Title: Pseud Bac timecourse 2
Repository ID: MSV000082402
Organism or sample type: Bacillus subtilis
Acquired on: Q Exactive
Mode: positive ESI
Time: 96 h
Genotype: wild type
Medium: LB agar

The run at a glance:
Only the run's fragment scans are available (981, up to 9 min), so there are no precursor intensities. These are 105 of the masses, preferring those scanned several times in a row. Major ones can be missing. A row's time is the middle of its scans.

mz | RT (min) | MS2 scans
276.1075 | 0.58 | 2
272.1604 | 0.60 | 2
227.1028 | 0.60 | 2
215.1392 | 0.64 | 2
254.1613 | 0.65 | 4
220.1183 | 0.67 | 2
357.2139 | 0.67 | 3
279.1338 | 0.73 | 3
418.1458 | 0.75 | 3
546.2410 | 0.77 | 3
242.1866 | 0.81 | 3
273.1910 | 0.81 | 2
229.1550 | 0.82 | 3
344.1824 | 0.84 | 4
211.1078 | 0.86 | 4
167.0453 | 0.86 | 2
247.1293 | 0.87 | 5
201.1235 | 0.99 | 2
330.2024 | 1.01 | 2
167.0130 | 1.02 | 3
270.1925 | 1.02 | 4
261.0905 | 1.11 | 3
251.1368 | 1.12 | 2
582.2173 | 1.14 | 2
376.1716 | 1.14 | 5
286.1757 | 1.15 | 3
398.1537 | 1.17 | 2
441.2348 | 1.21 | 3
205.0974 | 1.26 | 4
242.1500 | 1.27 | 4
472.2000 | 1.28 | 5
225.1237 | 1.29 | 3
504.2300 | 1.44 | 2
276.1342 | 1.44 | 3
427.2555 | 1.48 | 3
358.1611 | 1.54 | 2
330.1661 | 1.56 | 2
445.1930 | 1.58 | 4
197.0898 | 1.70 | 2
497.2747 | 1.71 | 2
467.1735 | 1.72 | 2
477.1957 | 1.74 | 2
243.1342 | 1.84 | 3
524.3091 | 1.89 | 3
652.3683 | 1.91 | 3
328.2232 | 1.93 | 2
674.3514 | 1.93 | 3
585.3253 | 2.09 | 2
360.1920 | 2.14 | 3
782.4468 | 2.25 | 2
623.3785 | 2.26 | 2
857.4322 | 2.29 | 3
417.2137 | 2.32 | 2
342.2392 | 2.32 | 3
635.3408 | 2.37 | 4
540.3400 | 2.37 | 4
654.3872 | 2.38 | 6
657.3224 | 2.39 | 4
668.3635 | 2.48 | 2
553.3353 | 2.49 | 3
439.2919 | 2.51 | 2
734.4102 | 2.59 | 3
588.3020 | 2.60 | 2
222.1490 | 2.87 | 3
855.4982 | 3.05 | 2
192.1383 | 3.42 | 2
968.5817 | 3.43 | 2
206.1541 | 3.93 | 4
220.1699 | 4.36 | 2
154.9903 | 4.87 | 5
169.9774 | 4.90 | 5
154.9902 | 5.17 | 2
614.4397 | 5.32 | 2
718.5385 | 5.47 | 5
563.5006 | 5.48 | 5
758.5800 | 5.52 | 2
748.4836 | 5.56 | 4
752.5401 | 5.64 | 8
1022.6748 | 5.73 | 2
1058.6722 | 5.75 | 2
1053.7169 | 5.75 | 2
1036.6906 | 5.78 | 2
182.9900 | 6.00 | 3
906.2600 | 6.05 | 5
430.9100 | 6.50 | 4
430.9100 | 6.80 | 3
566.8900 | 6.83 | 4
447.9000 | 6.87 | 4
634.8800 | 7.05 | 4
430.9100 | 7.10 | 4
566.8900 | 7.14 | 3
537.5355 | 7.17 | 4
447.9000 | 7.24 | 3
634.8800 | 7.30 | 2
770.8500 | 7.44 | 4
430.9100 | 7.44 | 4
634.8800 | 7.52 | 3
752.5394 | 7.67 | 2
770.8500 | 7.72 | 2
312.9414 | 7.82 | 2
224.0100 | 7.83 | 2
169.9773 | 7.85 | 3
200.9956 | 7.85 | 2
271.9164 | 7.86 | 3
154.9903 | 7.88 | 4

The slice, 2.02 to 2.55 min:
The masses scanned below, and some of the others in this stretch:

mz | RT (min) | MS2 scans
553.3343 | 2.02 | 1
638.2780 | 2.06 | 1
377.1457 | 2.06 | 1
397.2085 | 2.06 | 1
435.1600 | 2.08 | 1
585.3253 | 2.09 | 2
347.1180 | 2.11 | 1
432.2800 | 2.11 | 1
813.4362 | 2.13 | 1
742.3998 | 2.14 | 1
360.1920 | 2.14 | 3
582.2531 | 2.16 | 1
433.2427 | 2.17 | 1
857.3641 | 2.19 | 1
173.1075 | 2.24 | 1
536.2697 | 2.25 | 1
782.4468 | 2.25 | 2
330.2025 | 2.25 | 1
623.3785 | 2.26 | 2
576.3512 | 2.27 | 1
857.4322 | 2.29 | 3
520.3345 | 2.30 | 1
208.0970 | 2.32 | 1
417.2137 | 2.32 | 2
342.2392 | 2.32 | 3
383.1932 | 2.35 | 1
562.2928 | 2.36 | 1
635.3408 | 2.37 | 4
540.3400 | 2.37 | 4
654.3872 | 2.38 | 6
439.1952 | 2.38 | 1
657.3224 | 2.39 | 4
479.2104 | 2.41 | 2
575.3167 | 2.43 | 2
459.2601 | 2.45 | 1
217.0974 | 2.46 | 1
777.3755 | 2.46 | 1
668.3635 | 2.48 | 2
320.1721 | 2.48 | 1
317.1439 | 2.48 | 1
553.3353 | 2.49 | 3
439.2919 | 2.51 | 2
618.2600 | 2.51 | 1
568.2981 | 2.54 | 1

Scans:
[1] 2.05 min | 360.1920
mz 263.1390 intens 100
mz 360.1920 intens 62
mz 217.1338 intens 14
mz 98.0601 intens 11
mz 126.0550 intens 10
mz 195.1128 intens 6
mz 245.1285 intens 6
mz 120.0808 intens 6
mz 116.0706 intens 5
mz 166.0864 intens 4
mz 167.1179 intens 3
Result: Composition C19H26N3O4+; not identified further. Estimated probability 1.00. Class: Polypeptides.
Assigned peaks: m/z 98.0601 C5H8NO+; m/z 116.0706 C5H10NO2+; m/z 120.0808 C8H10N+; m/z 126.0550 C6H8NO2+; m/z 166.0864 C9H12NO2+; m/z 195.1128 C10H15N2O2+; m/z 217.1338 C13H17N2O+; m/z 245.1285 C14H17N2O2+; m/z 263.1390 C14H19N2O3+; m/z 360.1920 precursor

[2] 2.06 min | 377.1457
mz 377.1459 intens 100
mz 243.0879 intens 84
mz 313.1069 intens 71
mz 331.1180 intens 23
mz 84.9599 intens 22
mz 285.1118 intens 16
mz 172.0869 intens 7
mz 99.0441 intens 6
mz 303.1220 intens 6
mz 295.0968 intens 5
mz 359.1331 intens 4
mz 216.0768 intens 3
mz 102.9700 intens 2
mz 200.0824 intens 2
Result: Likely Riboflavin, Cc1cc2nc3c(=O)[nH]c(=O)nc-3n(CC(O)C(O)C(O)CO)c2cc1C (C17H20N4O6, [M+H]+). Estimated probability 0.86. Class: Pteridines and derivatives.
Assigned peaks: m/z 99.0441 C5H7O2+; m/z 172.0869 C10H10N3+; m/z 243.0879 C12H11N4O2+ (piece *n1c2nc(=O)[nH]c(=O)c-2nc2cc(C)c(C)cc21); m/z 285.1118 C15H15N3O3+•; m/z 313.1069 C16H15N3O4+•; m/z 331.1180 C16H17N3O5+•; m/z 377.1459 precursor
Chance of each structure for C17H20N4O6 [M+H]+: Riboflavin, Cc1cc2nc3c(=O)[nH]c(=O)nc-3n(CC(O)C(O)C(O)CO)c2cc1C (0.86); not listed (0.14)

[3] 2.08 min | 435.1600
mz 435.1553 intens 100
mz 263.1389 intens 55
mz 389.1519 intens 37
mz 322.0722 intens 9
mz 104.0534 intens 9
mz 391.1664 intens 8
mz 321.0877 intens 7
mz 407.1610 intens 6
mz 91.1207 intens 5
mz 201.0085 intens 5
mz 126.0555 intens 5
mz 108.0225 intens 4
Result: Fragments with one fitting formula: 126.0555 C6H8NO2+. Ranked ion formulas (unconfirmed): C21H27N2O6S+, score 0.19. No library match.

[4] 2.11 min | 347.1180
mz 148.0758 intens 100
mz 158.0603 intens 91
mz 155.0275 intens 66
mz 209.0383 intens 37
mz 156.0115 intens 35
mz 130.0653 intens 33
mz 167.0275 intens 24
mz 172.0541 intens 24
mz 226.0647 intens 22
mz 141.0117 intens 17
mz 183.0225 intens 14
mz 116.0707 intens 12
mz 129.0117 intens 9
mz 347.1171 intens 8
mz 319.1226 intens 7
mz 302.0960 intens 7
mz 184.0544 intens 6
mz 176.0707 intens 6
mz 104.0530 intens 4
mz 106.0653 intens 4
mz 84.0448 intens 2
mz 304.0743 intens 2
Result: Fragments with one fitting formula: 130.0653 C9H8N+, 116.0707 C5H10NO2+. Ranked ion formulas (unconfirmed): C16H19N4O3S+, score 0.24. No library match.

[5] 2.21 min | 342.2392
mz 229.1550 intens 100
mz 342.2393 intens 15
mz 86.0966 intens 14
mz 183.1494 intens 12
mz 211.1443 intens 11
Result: Level 2: diprotin A | C17H31N3O4 | [M+H]+ | CCC(C)C(N)C(=O)N1CCCC1C(=O)NC(C(=O)O)C(C)CC A positional isomer or stereoisomer could give the same spectrum. Compound class: Organic acids and derivatives / Carboxylic acids and derivatives.
Assigned peaks: m/z 86.0966 C5H12N+; m/z 183.1494 C10H19N2O+; m/z 211.1443 C11H19N2O2+; m/z 229.1550 C11H21N2O3+; m/z 342.2393 precursor

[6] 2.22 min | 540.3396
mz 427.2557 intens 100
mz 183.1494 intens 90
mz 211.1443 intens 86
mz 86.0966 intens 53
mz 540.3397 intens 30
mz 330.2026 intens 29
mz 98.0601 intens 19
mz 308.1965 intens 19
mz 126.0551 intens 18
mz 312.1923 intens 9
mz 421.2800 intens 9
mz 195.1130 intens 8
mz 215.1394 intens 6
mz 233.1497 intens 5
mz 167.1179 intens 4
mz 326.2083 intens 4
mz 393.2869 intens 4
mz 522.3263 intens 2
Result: C26H46N5O7+; most likely C26H45N5O7 as [M+H]+. No structure assigned. Estimated probability 1.00. Class: Polypeptides.
Assigned peaks: m/z 86.0966 C5H12N+; m/z 98.0601 C5H8NO+; m/z 126.0551 C6H8NO2+; m/z 167.1179 C9H15N2O+; m/z 183.1494 C10H19N2O+; m/z 195.1130 C10H15N2O2+; m/z 211.1443 C11H19N2O2+; m/z 215.1394 C10H19N2O3+; m/z 233.1497 C10H21N2O4+; m/z 308.1965 C16H26N3O3+; m/z 312.1923 C15H26N3O4+; m/z 330.2026 C15H28N3O5+; m/z 421.2800 C22H37N4O4+; m/z 427.2557 C20H35N4O6+; m/z 540.3397 precursor
Chance of each structure for C26H45N5O7 [M+H]+: CCC(C)C(N)C(=O)N1CCCC1C(=O)N1CCCC1C(=O)NC(CC(C)C)C(=O)NC(C(=O)O)C(C)O (0.46); CCC(C)C(N)C(=O)N1CCCC1C(=O)N1CCCC1C(=O)NC(C(=O)NC(C(=O)O)C(C)O)C(C)CC (in silico) (0.04); CC(C)CC(N)C(=O)N1CCCC1C(=O)N1CCCC1C(=O)NC(CC(C)C)C(=O)NC(C(=O)O)C(C)O (in silico) (0.03); not listed (0.47)

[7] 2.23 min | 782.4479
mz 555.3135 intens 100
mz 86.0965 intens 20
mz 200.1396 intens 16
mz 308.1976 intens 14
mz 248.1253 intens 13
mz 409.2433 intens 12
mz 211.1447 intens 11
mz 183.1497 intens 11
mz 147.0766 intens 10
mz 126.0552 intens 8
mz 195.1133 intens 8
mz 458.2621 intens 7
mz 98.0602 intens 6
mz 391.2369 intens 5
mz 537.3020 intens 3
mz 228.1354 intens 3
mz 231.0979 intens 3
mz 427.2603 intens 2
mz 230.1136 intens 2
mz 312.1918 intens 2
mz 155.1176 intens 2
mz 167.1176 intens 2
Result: Fragments with one fitting formula: 147.0766 C5H11N2O3+, 126.0552 C6H8NO2+, 98.0602 C5H8NO+, 86.0965 C5H12N+. No confident formula. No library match.

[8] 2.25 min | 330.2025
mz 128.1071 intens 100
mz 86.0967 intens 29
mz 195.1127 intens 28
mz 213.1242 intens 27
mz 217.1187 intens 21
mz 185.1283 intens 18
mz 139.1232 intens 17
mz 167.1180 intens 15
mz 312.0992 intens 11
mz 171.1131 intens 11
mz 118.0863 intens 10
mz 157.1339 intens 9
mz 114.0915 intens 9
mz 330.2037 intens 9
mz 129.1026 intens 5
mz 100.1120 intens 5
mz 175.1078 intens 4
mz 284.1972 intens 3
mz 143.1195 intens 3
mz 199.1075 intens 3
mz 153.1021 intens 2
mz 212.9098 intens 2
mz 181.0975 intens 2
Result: C15H28N3O5+; most likely C15H27N3O5 as [M+H]+. No structure assigned. Estimated probability 0.83. Class: Carboxylic acids and derivatives.
Assigned peaks: m/z 86.0967 C5H12N+; m/z 100.1120 C6H14N+; m/z 114.0915 C6H12NO+; m/z 118.0863 C5H12NO2+; m/z 128.1071 C7H14NO+; m/z 129.1026 C6H13N2O+; m/z 139.1232 C8H15N2+; m/z 157.1339 C8H17N2O+; m/z 167.1180 C9H15N2O+; m/z 171.1131 C8H15N2O2+; m/z 185.1283 C9H17N2O2+; m/z 195.1127 C10H15N2O2+; m/z 213.1242 C10H17N2O3+; m/z 217.1187 C9H17N2O4+; m/z 330.2037 precursor

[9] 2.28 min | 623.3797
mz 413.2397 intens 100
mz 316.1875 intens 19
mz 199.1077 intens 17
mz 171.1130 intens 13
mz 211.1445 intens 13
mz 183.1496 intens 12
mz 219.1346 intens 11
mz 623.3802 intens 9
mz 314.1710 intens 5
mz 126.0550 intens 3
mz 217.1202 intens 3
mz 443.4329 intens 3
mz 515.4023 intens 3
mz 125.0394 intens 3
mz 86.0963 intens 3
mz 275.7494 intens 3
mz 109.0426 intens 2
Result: C30H51N6O8+; most likely C30H50N6O8 as [M+H]+. No structure assigned. Estimated probability 0.98. Class: Polypeptides.
Assigned peaks: m/z 171.1130 C8H15N2O2+; m/z 183.1496 C10H19N2O+; m/z 199.1077 C9H15N2O3+; m/z 211.1445 C11H19N2O2+; m/z 314.1710 C14H24N3O5+; m/z 316.1875 C14H26N3O5+; m/z 413.2397 C19H33N4O6+; m/z 623.3802 precursor
Chance of each structure for C30H50N6O8 [M+H]+: CCC(C)C(NC(=O)C1CCCN1)C(=O)N1CCCC1C(=O)N1CCCC1C(=O)NC(C(=O)NC(C(=O)O)C(C)C)C(C)O (in silico) (0.18); not listed (0.82)

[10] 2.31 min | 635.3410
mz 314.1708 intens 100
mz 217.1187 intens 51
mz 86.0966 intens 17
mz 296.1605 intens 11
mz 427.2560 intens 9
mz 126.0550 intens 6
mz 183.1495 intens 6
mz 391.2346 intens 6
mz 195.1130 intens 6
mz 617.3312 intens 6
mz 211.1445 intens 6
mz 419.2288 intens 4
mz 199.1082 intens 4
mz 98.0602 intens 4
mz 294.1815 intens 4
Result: C30H47N6O9+; most likely C30H46N6O9 as [M+H]+. No structure assigned. Estimated probability 0.94. Class: Polypeptides.
Assigned peaks: m/z 86.0966 C5H12N+; m/z 126.0550 C6H8NO2+; m/z 183.1495 C10H19N2O+; m/z 195.1130 C10H15N2O2+; m/z 199.1082 C9H15N2O3+; m/z 211.1445 C11H19N2O2+; m/z 217.1187 C9H17N2O4+; m/z 296.1605 C14H22N3O4+; m/z 314.1708 C14H24N3O5+; m/z 427.2560 C20H35N4O6+; m/z 617.3312 C30H45N6O8+
Chance of each structure for C30H46N6O9 [M+H]+: CC(C)CC(NC(=O)C1CCCN1C(=O)C1CCC(=O)N1)C(=O)N1CCCC1C(=O)N1CCCC1C(=O)NC(C(=O)O)C(C)O (in silico) (0.13); CCC(C)C(NC(=O)C1CCCN1C(=O)C1CCC(=O)N1)C(=O)N1CCCC1C(=O)N1CCCC1C(=O)NC(C(=O)O)C(C)O (in silico) (0.03); not listed (0.84)

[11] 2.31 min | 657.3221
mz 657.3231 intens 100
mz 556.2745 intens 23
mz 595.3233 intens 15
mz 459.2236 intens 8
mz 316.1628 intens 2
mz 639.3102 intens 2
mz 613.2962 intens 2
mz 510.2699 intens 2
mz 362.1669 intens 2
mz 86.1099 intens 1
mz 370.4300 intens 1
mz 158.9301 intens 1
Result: Comes out with scan 10, and the two masses fit one molecule, C30H46N6O9, as [M+H]+ there and [M+Na]+ here. The ion is then C30H46N6NaO9+.
Assigned peaks: m/z 362.1669 C13H24N5O7+; m/z 556.2745 C26H39N5NaO7+; m/z 595.3233 C29H44N6NaO6+; m/z 639.3102 C30H44N6NaO8+; m/z 657.3231 precursor
Chance of each structure for C30H46N6O9 [M+Na]+: CC(C)CC(NC(=O)C1CCCN1C(=O)C1CCC(=O)N1)C(=O)N1CCCC1C(=O)N1CCCC1C(=O)NC(C(=O)O)C(C)O (in silico) (0.13); CCC(C)C(NC(=O)C1CCCN1C(=O)C1CCC(=O)N1)C(=O)N1CCCC1C(=O)N1CCCC1C(=O)NC(C(=O)O)C(C)O (in silico) (0.07); not listed (0.80)

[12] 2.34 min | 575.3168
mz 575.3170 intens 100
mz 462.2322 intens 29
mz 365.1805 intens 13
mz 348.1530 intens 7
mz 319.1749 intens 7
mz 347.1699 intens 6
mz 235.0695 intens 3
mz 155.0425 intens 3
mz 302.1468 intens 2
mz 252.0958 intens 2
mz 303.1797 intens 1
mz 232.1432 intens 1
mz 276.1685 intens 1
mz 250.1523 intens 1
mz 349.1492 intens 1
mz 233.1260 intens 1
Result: C26H44N6NaO7+; most likely C26H44N6O7 as [M+Na]+. No structure assigned. Estimated probability 0.99.
Assigned peaks: m/z 155.0425 C4H8N2NaO3+; m/z 252.0958 C9H15N3NaO4+; m/z 347.1699 C15H24N4NaO4+; m/z 365.1805 C15H26N4NaO5+; m/z 462.2322 C20H33N5NaO6+; m/z 575.3170 precursor

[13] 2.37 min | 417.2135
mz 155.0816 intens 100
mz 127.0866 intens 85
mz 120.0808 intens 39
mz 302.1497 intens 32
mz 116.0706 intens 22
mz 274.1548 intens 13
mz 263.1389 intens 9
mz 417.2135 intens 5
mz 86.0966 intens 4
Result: C21H29N4O5+; most likely C21H28N4O5 as [M+H]+. No structure assigned. Estimated probability 0.99. Class: Polypeptides.
Assigned peaks: m/z 116.0706 C5H10NO2+; m/z 120.0808 C8H10N+; m/z 127.0866 C6H11N2O+; m/z 155.0816 C7H11N2O2+; m/z 263.1389 C14H19N2O3+; m/z 274.1548 C15H20N3O2+; m/z 302.1497 C16H20N3O3+; m/z 417.2135 precursor
Chance of each structure for C21H28N4O5 [M+H]+: NCC(=O)N1CCCC1C(=O)NC(Cc1ccccc1)C(=O)N1CCCC1C(=O)O (in silico) (0.21); not listed (0.79)

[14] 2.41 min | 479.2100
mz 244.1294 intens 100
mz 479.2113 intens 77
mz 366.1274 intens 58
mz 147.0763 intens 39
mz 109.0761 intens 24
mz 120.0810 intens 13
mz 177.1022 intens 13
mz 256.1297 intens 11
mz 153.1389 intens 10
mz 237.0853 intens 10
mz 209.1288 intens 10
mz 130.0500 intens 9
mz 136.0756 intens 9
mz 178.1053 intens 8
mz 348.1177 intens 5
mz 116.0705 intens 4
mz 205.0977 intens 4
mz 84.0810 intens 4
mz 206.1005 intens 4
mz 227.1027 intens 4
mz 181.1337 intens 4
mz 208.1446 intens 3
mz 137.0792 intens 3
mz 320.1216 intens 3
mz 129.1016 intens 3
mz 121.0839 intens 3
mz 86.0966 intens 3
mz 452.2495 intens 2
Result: C20H32N4NaO8+; most likely C20H32N4O8 as [M+Na]+. No structure assigned. This ion alone may not settle the call. Estimated probability 0.83.
Assigned peaks: m/z 84.0810 C5H10N+; m/z 109.0761 C6H9N2+; m/z 116.0705 C5H10NO2+; m/z 120.0810 C8H10N+; m/z 130.0500 C5H8NO3+; m/z 136.0756 C8H10NO+; m/z 147.0763 C5H11N2O3+; m/z 153.1389 C9H17N2+; m/z 177.1022 C10H13N2O+; m/z 205.0977 C11H13N2O2+; m/z 209.1288 C11H17N2O2+; m/z 237.0853 C9H14N2NaO4+; m/z 244.1294 C10H18N3O4+; m/z 256.1297 C11H18N3O4+; m/z 348.1177 C14H19N3NaO6+; m/z 366.1274 C14H21N3NaO7+; m/z 479.2113 precursor

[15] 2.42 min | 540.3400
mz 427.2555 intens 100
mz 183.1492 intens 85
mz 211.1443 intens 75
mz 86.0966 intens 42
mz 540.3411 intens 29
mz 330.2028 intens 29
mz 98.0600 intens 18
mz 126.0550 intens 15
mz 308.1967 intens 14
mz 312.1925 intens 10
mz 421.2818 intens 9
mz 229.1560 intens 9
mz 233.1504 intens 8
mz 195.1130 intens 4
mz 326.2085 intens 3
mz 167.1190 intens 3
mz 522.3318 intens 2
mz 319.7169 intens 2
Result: C26H46N5O7+; most likely C26H45N5O7 as [M+H]+. No structure assigned. Estimated probability 1.00. Class: Polypeptides.
Assigned peaks: m/z 86.0966 C5H12N+; m/z 98.0600 C5H8NO+; m/z 126.0550 C6H8NO2+; m/z 183.1492 C10H19N2O+; m/z 211.1443 C11H19N2O2+; m/z 233.1504 C10H21N2O4+; m/z 308.1967 C16H26N3O3+; m/z 312.1925 C15H26N3O4+; m/z 330.2028 C15H28N3O5+; m/z 421.2818 C22H37N4O4+; m/z 427.2555 C20H35N4O6+; m/z 540.3411 precursor
Chance of each structure for C26H45N5O7 [M+H]+: CCC(C)C(N)C(=O)N1CCCC1C(=O)N1CCCC1C(=O)NC(CC(C)C)C(=O)NC(C(=O)O)C(C)O (0.46); CCC(C)C(N)C(=O)N1CCCC1C(=O)N1CCCC1C(=O)NC(C(=O)NC(C(=O)O)C(C)O)C(C)CC (in silico) (0.04); CC(C)CC(N)C(=O)N1CCCC1C(=O)N1CCCC1C(=O)NC(CC(C)C)C(=O)NC(C(=O)O)C(C)O (in silico) (0.03); not listed (0.47)

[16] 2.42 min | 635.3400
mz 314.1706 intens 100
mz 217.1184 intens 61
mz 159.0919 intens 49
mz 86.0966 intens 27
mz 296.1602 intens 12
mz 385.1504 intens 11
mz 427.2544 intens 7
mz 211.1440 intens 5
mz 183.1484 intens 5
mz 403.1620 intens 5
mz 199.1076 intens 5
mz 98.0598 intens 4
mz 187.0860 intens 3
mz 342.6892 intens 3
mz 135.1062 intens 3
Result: C30H47N6O9+; most likely C30H46N6O9 as [M+H]+. No structure assigned. Estimated probability 0.90.
Assigned peaks: m/z 86.0966 C5H12N+; m/z 98.0598 C5H8NO+; m/z 159.0919 C10H11N2+; m/z 199.1076 C9H15N2O3+; m/z 211.1440 C11H19N2O2+; m/z 217.1184 C9H17N2O4+; m/z 296.1602 C14H22N3O4+; m/z 314.1706 C14H24N3O5+; m/z 403.1620 C19H23N4O6+; m/z 427.2544 C20H35N4O6+
Chance of each structure for C30H46N6O9 [M+H]+: CC(C)CC(NC(=O)C1CCCN1C(=O)C1CCC(=O)N1)C(=O)N1CCCC1C(=O)N1CCCC1C(=O)NC(C(=O)O)C(C)O (in silico) (0.13); CCC(C)C(NC(=O)C1CCCN1C(=O)C1CCC(=O)N1)C(=O)N1CCCC1C(=O)N1CCCC1C(=O)NC(C(=O)O)C(C)O (in silico) (0.03); not listed (0.84)

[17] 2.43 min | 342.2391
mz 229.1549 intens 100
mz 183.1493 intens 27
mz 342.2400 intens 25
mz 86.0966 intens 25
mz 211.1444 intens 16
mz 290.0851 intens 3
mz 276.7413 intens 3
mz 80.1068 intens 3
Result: diprotin A, CCC(C)C(N)C(=O)N1CCCC1C(=O)NC(C(=O)O)C(C)CC or a close isomer (C17H31N3O4, [M+H]+). Estimated probability 0.99. Class: Carboxylic acids and derivatives.
Assigned peaks: m/z 86.0966 C5H12N+; m/z 183.1493 C10H19N2O+; m/z 211.1444 C11H19N2O2+; m/z 229.1549 C11H21N2O3+; m/z 342.2400 precursor
Chance of each structure for C17H31N3O4 [M+H]+: diprotin A, CCC(C)C(N)C(=O)N1CCCC1C(=O)NC(C(=O)O)C(C)CC (0.20); Leu-Pro-Ile, CCC(C)C(NC(=O)C1CCCN1C(=O)C(N)CC(C)C)C(=O)O (0.07); Ile-Pro-Leu, CCC(C)C(N)C(=O)N1CCCC1C(=O)NC(CC(C)C)C(=O)O (0.06); Leu-Pro-Leu, CC(C)CC(N)C(=O)N1CCCC1C(=O)NC(CC(C)C)C(=O)O (0.05); not listed (0.62)

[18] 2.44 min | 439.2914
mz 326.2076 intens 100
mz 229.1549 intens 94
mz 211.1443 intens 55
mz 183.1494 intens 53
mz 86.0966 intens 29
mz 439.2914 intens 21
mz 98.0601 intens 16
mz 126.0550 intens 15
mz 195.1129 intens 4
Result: C22H39N4O5+; most likely C22H38N4O5 as [M+H]+. No structure assigned. Estimated probability 0.98. Class: Polypeptides.
Assigned peaks: m/z 86.0966 C5H12N+; m/z 98.0601 C5H8NO+; m/z 126.0550 C6H8NO2+; m/z 183.1494 C10H19N2O+; m/z 195.1129 C10H15N2O2+; m/z 211.1443 C11H19N2O2+; m/z 229.1549 C11H21N2O3+; m/z 326.2076 C16H28N3O4+; m/z 439.2914 precursor
Chance of each structure for C22H38N4O5 [M+H]+: CC(C)CC(N)C(=O)N1CCCC1C(=O)N1CCCC1C(=O)NC(CC(C)C)C(=O)O (0.09); CCC(C)C(N)C(=O)N1CCCC1C(=O)N1CCCC1C(=O)NC(CC(C)C)C(=O)O (in silico) (0.07); CCC(C)C(NC(=O)C1CCCN1C(=O)C1CCCN1C(=O)C(N)CC(C)C)C(=O)O (in silico) (0.04); CCC(C)C(N)C(=O)N1CCCC1C(=O)N1CCCC1C(=O)NC(C(=O)O)C(C)CC (in silico) (0.04); not listed (0.76)

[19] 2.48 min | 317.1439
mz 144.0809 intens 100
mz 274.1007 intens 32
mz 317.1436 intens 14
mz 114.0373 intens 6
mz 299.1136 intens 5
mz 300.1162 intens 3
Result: Ranked ion formulas (unconfirmed): C16H21N4OS+, score 0.65. If right, neutral C16H20N4OS, [M+H]+. Under C16H21N4OS+: fragment formulas: 274.1007 C14H16N3OS+, 144.0809 C10H10N+, 114.0373 C5H8NS+. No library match.

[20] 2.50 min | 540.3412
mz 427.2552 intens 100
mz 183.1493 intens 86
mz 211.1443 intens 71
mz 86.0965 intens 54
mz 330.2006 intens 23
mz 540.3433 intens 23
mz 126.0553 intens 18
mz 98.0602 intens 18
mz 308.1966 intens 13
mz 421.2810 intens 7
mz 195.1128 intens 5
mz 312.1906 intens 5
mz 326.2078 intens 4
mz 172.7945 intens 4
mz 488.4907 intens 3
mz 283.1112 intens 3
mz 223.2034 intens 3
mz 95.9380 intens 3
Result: C26H46N5O7+; most likely C26H45N5O7 as [M+H]+. No structure assigned. Estimated probability 1.00. Class: Polypeptides.
Assigned peaks: m/z 86.0965 C5H12N+; m/z 98.0602 C5H8NO+; m/z 126.0553 C6H8NO2+; m/z 183.1493 C10H19N2O+; m/z 195.1128 C10H15N2O2+; m/z 211.1443 C11H19N2O2+; m/z 308.1966 C16H26N3O3+; m/z 421.2810 C22H37N4O4+; m/z 427.2552 C20H35N4O6+; m/z 540.3433 precursor
Chance of each structure for C26H45N5O7 [M+H]+: CCC(C)C(N)C(=O)N1CCCC1C(=O)N1CCCC1C(=O)NC(CC(C)C)C(=O)NC(C(=O)O)C(C)O (0.46); CCC(C)C(N)C(=O)N1CCCC1C(=O)N1CCCC1C(=O)NC(C(=O)NC(C(=O)O)C(C)O)C(C)CC (in silico) (0.04); CC(C)CC(N)C(=O)N1CCCC1C(=O)N1CCCC1C(=O)NC(CC(C)C)C(=O)NC(C(=O)O)C(C)O (in silico) (0.03); not listed (0.47)

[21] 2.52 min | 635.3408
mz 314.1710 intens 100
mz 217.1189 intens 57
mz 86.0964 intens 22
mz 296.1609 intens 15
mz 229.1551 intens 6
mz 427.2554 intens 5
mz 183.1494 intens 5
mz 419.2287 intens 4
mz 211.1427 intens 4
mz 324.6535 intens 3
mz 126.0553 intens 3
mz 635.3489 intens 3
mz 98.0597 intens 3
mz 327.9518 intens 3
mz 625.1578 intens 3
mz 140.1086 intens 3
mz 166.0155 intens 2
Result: C30H47N6O9+; most likely C30H46N6O9 as [M+H]+. No structure assigned. Estimated probability 0.93. Class: Polypeptides.
Assigned peaks: m/z 86.0964 C5H12N+; m/z 183.1494 C10H19N2O+; m/z 229.1551 C11H21N2O3+; m/z 296.1609 C14H22N3O4+; m/z 314.1710 C14H24N3O5+; m/z 427.2554 C20H35N4O6+
Chance of each structure for C30H46N6O9 [M+H]+: CC(C)CC(NC(=O)C1CCCN1C(=O)C1CCC(=O)N1)C(=O)N1CCCC1C(=O)N1CCCC1C(=O)NC(C(=O)O)C(C)O (in silico) (0.13); CCC(C)C(NC(=O)C1CCCN1C(=O)C1CCC(=O)N1)C(=O)N1CCCC1C(=O)N1CCCC1C(=O)NC(C(=O)O)C(C)O (in silico) (0.03); not listed (0.84)

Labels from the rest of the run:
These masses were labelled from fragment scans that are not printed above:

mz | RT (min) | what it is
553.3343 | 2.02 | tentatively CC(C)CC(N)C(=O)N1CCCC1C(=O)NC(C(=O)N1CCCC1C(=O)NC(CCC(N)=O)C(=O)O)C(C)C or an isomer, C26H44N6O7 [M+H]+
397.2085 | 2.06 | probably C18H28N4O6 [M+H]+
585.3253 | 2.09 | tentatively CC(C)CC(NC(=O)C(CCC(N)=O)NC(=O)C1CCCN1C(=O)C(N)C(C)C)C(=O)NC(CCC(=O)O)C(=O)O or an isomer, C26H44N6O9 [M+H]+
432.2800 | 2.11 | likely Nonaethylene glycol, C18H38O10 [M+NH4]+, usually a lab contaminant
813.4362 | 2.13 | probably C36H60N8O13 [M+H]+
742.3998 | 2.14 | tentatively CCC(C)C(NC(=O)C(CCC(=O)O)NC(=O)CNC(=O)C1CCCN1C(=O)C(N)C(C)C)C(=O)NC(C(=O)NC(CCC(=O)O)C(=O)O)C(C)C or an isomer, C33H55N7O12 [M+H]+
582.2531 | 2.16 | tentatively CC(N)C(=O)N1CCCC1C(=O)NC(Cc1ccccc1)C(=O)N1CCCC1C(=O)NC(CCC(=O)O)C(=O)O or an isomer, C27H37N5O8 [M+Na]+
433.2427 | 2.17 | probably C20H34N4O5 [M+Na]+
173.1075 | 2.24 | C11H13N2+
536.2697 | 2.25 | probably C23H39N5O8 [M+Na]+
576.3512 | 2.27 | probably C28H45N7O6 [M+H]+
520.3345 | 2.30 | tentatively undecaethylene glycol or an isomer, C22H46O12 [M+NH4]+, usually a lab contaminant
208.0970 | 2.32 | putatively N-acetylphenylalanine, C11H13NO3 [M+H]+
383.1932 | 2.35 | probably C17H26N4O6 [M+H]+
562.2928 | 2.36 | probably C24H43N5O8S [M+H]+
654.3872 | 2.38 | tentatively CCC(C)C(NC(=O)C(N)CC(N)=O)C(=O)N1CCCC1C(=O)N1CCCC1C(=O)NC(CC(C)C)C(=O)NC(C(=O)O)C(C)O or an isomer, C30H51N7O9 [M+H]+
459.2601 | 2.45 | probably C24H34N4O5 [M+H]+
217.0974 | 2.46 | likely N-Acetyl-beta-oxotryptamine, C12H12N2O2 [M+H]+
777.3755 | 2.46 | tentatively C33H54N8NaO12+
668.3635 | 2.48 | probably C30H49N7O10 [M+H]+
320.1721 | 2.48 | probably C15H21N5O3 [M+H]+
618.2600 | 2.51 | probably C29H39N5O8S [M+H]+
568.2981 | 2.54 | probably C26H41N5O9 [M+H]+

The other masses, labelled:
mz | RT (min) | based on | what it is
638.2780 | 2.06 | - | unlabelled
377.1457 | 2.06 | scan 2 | likely Riboflavin, C17H20N4O6 [M+H]+
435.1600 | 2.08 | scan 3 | unlabelled
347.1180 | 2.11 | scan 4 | unlabelled
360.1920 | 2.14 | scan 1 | C19H26N3O4+
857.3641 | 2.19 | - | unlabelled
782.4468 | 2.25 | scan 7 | unlabelled
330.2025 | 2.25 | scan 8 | probably C15H27N3O5 [M+H]+
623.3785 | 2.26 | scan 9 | probably C30H50N6O8 [M+H]+
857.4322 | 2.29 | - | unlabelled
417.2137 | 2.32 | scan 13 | probably C21H28N4O5 [M+H]+
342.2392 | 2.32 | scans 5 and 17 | putatively diprotin A or an isomer, C17H31N3O4 [M+H]+
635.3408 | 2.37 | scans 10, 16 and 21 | probably C30H46N6O9 [M+H]+
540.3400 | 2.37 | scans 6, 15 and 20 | probably C26H45N5O7 [M+H]+
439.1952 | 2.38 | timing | probably [M+Na]+ of the molecule that gives 417.2137 (C21H28N4O5)
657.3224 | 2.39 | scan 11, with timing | probably [M+Na]+ of the molecule that gives 635.3408 (C30H46N6O9)
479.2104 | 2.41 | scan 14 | probably C20H32N4O8 [M+Na]+
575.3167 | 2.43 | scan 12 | probably C26H44N6O7 [M+Na]+
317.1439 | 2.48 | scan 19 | unlabelled
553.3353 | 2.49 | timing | probably [M+H]+ of the molecule that gives 575.3167 (C26H44N6O7)
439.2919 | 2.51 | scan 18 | probably C22H38N4O5 [M+H]+

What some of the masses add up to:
- At 2.32 min, 2 masses probably come from one molecule, C21H28N4O5: 417.2137 [M+H]+ and 439.1952 [M+Na]+.
- At 2.37 min, 2 masses probably come from one molecule, C30H46N6O9: 635.3408 [M+H]+ and 657.3224 [M+Na]+.
- At 2.43 min, 2 masses probably come from one molecule, C26H44N6O7: 575.3167 [M+Na]+ and 553.3353 [M+H]+.